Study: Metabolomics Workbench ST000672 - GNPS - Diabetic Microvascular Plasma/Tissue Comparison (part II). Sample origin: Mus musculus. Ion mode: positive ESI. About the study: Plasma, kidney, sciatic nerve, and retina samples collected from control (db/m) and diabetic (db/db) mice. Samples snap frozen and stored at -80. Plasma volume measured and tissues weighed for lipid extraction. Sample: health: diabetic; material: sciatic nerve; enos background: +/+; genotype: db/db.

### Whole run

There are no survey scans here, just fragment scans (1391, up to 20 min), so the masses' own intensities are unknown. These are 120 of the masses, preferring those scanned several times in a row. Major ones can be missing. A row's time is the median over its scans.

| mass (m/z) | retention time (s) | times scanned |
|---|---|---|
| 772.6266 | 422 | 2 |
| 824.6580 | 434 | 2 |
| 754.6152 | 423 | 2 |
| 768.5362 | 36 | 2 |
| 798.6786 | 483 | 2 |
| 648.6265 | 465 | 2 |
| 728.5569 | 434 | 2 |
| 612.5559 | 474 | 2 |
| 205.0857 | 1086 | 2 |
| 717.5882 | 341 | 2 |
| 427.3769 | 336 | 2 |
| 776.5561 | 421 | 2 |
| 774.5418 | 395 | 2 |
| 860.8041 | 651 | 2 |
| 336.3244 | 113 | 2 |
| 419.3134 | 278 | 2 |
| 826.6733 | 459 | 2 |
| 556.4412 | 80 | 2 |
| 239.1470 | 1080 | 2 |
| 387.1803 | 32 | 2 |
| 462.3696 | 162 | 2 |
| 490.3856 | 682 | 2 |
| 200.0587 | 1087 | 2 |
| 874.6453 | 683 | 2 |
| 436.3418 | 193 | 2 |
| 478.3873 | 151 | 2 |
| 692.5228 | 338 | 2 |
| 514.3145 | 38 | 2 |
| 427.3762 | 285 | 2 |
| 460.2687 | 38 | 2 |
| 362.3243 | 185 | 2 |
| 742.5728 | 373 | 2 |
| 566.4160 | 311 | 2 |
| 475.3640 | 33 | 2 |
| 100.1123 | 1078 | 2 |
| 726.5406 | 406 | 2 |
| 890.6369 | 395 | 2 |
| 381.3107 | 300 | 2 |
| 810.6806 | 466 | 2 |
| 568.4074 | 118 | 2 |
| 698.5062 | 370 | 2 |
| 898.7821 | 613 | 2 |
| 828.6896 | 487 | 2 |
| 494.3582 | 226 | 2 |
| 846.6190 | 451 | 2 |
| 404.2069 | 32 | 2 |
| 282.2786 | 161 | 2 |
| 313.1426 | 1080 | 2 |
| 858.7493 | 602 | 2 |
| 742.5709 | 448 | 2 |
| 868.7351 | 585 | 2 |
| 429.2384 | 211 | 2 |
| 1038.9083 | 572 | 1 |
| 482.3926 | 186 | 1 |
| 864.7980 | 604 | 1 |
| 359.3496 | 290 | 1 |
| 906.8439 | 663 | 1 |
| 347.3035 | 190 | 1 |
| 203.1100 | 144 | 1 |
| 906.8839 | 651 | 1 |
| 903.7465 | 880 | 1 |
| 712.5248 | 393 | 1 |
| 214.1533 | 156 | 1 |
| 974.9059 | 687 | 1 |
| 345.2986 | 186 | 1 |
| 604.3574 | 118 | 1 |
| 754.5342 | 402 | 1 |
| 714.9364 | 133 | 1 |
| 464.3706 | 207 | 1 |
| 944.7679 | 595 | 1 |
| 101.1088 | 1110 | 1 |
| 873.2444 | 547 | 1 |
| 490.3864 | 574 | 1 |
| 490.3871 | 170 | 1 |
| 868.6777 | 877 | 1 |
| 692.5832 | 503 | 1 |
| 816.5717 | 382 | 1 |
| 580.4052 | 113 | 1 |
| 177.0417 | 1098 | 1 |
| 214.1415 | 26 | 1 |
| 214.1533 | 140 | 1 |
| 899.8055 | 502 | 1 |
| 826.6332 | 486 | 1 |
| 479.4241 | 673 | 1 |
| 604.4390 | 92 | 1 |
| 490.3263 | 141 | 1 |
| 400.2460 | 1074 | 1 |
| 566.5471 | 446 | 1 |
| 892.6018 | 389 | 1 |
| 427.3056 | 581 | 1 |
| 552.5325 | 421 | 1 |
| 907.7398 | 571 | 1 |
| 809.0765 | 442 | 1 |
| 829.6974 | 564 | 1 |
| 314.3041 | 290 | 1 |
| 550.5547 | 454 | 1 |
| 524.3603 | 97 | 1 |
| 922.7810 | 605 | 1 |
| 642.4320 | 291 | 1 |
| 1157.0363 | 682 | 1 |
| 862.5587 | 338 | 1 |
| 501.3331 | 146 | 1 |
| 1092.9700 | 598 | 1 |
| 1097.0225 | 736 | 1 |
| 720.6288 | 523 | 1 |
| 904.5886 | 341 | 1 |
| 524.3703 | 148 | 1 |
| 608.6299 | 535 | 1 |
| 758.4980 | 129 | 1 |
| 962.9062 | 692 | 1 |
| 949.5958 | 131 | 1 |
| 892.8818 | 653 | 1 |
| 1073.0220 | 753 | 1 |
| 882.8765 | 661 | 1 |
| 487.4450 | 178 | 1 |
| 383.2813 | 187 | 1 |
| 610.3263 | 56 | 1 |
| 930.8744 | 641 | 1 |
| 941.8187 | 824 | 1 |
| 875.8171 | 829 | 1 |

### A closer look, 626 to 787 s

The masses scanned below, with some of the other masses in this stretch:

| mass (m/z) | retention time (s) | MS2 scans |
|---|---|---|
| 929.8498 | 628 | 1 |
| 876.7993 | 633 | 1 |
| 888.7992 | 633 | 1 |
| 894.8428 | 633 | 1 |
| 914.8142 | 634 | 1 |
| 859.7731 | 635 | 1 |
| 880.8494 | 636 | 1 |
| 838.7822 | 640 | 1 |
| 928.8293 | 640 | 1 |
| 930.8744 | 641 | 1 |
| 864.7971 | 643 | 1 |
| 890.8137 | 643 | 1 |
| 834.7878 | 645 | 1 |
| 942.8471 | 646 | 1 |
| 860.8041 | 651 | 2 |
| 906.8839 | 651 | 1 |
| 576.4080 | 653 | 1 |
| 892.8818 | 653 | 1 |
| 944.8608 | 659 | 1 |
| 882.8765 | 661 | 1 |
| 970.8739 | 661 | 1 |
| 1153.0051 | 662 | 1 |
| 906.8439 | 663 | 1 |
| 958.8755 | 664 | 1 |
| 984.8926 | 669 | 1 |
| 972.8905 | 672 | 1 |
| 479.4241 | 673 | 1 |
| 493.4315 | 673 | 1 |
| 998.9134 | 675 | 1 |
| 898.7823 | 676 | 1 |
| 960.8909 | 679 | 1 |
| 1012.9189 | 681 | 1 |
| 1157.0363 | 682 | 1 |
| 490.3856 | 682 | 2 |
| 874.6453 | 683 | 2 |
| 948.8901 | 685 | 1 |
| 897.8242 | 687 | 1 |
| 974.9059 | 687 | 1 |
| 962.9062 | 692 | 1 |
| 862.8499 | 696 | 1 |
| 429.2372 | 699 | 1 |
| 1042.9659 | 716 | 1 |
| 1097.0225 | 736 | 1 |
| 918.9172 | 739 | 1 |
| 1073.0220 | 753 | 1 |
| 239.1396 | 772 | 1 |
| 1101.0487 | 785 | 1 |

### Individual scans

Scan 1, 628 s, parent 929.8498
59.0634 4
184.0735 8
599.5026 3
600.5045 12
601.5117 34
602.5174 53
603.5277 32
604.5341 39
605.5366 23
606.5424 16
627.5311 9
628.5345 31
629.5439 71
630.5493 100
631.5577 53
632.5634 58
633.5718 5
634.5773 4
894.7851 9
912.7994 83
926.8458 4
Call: Best ion formula, uncertain: C60H113O6+.

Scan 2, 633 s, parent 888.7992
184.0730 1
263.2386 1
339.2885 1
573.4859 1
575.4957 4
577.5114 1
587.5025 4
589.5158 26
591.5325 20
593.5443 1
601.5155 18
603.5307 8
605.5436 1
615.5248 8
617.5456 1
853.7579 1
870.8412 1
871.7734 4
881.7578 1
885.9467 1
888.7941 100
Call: Level 4: C56H106NO6+.
Peaks:
  888.7941 C56H106NO6+ (precursor)
  871.7734 C56H103O6+
  615.5248 C39H69NO4+•
  601.5155 C39H69O4+
  591.5325 C38H71O4+
  589.5158 C38H69O4+
  587.5025 C38H67O4+

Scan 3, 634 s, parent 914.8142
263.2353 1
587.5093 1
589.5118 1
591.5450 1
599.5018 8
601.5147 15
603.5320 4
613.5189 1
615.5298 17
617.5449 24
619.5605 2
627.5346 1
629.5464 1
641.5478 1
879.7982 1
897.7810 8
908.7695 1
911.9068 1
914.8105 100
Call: The ion is best explained as C58H108NO6+.
Peaks:
  914.8105 C58H108NO6+ (precursor)
  627.5346 C41H71O4+
  613.5189 C40H69O4+
  603.5320 C39H71O4+
  599.5018 C39H67O4+

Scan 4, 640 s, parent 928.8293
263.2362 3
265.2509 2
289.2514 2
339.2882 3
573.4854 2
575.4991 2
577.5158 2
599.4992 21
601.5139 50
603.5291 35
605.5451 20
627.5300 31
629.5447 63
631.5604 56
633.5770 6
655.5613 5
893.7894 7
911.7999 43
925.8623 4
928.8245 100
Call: Level 4: C59H110NO6+.
Peaks:
  928.8245 C59H110NO6+ (precursor)
  339.2882 C21H39O3+
  263.2362 C18H31O+

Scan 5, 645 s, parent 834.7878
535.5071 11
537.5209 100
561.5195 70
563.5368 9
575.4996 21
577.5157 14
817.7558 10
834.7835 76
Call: Lipid TG O-50:2 (C53H100O5, [M+NH4]+), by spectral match.
Peaks:
  834.7835 C53H104NO5+ (precursor)
  537.5209 C35H69O3+
  535.5071 C35H67O3+

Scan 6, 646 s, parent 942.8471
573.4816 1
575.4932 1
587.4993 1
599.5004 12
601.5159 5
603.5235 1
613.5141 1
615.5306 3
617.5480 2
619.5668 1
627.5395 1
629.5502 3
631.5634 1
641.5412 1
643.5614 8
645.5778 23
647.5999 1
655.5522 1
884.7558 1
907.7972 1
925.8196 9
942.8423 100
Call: triacylglycerol; TG 57:4; C60H108O6; [M+NH4]+.
Peaks:
  942.8423 C60H112NO6+ (precursor)
  925.8196 C60H109O6+
  647.5999 C42H79O4+
  645.5778 C42H77O4+
  629.5502 C41H73O4+
  627.5395 C41H71O4+
  619.5668 C40H75O4+
  617.5480 C40H73O4+
  601.5159 C39H69O4+
  599.5004 C39H67O4+

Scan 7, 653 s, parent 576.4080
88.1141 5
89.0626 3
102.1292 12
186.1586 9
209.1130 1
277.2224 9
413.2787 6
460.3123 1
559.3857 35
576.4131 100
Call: Best ion formula, uncertain: C30H58NO9+. The call may need more than this one scan. Confidence 0.55.
Peaks:
  576.4131 C30H58NO9+ (precursor)
  559.3857 C30H55O9+
  413.2787 C22H39NO6+•
Structure candidates for C30H54O9 [M+NH4]+, most likely first:
  Anapoe-X-114, CC(C)(C)CC(C)(C)c1ccc(OCCOCCOCCOCCOCCOCCOCCOCCO)cc1 (0.20)
  CCCCCCCCc1ccc(OCCOCCOCCOCCOCCOCCOCCOCCO)cc1 (0.13)
  something else (0.67)

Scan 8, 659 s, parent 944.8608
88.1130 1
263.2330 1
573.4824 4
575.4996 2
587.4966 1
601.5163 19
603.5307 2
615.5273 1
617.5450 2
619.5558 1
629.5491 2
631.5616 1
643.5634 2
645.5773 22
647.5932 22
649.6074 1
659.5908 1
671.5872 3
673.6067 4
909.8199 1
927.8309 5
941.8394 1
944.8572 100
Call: Best ion formula, uncertain: C58H115NNaO6+. This ion alone may not settle the call. Confidence 0.59.
Peaks:
  944.8572 C58H115NNaO6+ (precursor)
  927.8309 C58H112NaO6+
  673.6067 C42H82NaO4+
  647.5932 C40H80NaO4+
  645.5773 C40H78NaO4+
  643.5634 C40H76NaO4+
  631.5616 C39H76NaO4+
  629.5491 C39H74NaO4+
  617.5450 C38H74NaO4+
  603.5307 C37H72NaO4+
  601.5163 C37H70NaO4+
  575.4996 C35H68NaO4+
  573.4824 C35H66NaO4+
  88.1130 C5H14N+

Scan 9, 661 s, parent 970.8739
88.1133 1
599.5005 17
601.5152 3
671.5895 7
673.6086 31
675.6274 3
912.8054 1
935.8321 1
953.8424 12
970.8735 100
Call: Composition C62H116NO6+; not identified further.

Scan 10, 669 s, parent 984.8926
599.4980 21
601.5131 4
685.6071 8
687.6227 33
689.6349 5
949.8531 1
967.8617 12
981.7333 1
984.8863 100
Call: Level 4: C63H118NO6+.
Peaks:
  984.8863 C63H118NO6+ (precursor)
  689.6349 C44H83NO4+•

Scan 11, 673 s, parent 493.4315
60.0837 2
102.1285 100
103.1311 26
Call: Candidate ion formulas, none certain: C30H57N2O3+, score 0.11. By mass alone: 102.1285 C6H16N+.

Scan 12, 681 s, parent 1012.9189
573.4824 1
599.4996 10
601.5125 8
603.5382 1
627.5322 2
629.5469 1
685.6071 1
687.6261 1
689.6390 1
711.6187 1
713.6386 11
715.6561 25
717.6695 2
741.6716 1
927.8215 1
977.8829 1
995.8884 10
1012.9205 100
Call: Composition C65H122NO6+; not identified further.

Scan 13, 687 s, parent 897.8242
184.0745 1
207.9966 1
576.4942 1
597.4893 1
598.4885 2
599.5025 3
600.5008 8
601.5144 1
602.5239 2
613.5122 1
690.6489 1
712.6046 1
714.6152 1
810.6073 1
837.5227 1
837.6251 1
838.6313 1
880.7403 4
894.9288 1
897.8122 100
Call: Best ion formula, uncertain: C57H110NaO5+. This ion alone may not settle the call.

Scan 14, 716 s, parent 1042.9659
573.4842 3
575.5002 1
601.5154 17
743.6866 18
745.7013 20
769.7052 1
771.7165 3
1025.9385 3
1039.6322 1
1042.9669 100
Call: Composition C67H128NO6+; not identified further. A better scan would help confirm this.

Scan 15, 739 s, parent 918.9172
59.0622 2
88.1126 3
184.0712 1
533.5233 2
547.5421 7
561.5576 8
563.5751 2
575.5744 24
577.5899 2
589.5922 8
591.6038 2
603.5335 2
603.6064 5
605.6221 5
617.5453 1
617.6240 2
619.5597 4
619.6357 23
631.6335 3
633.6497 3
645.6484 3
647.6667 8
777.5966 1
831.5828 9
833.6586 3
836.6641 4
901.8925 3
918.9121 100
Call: Losses from the precursor: NH3 to 901.8925. By mass alone: 88.1126 C5H14N+.

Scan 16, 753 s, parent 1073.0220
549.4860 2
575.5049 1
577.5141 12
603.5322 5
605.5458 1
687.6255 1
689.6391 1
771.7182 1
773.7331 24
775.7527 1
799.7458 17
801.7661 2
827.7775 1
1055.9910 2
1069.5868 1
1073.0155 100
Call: Composition C69H134NO6+; not identified further.

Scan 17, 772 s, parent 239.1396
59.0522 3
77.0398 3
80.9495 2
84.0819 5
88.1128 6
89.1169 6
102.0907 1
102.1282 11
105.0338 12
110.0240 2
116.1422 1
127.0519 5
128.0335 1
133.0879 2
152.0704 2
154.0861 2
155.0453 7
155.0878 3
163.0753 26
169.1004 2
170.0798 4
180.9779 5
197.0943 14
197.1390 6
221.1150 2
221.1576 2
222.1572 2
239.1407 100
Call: Losses from the precursor: C3H6 to 197.0943. By mass alone: 110.0240 C5H4NO2+, 102.1282 C6H16N+, 88.1128 C5H14N+, 84.0819 C5H10N+. Possible markers: 84.0819 (lysine or pipecolate immonium).

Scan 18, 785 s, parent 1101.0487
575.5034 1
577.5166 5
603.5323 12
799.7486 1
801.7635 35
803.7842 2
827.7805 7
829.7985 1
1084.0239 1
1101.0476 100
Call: Composition C71H138NO6+; not identified further. A better scan would help confirm this.

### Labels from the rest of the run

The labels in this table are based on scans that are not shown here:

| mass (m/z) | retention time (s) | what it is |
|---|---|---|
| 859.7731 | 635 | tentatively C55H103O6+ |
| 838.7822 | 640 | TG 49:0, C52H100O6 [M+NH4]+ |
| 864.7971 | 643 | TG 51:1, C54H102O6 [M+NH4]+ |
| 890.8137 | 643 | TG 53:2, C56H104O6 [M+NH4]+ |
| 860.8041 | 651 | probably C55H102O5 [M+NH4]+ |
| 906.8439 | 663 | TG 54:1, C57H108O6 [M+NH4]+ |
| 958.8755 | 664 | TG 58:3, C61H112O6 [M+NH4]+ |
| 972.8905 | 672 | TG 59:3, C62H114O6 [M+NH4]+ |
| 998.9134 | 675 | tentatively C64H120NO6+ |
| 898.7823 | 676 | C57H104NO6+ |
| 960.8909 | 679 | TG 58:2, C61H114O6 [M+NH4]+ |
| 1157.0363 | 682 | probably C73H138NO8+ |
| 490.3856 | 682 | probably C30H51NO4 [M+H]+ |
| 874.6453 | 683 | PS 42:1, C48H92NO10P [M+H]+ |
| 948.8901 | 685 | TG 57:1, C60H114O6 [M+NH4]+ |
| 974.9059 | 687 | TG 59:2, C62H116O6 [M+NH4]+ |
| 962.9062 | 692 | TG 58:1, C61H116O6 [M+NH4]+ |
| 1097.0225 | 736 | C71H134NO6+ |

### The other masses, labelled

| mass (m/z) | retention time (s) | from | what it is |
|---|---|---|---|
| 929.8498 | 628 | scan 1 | tentatively C60H113O6+ |
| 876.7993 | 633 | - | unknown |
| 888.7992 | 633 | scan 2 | C56H106NO6+ |
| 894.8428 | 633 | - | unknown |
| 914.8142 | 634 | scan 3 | C58H108NO6+ |
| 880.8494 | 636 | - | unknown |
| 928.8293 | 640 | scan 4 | C59H110NO6+ |
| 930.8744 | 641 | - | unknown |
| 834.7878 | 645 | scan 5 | putatively TG O-50:2, C53H100O5 [M+NH4]+ |
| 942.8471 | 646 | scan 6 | TG 57:4, C60H108O6 [M+NH4]+ |
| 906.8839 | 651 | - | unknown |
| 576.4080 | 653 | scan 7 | tentatively C30H58NO9+ |
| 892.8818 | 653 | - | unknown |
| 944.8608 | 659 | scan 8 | tentatively C58H115NNaO6+ |
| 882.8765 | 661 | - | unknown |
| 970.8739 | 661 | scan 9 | probably C62H116NO6+ |
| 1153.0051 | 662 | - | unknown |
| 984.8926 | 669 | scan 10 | C63H118NO6+ |
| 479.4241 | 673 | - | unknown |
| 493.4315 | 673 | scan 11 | unknown |
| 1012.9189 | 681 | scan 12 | probably C65H122NO6+ |
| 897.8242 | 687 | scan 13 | tentatively C57H110NaO5+ |
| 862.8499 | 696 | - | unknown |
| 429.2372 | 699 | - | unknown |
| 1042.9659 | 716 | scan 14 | probably C67H128NO6+ |
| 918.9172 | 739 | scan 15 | unknown |
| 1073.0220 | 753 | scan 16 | probably C69H134NO6+ |
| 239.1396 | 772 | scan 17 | unknown |
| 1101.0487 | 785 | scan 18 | probably C71H138NO6+ |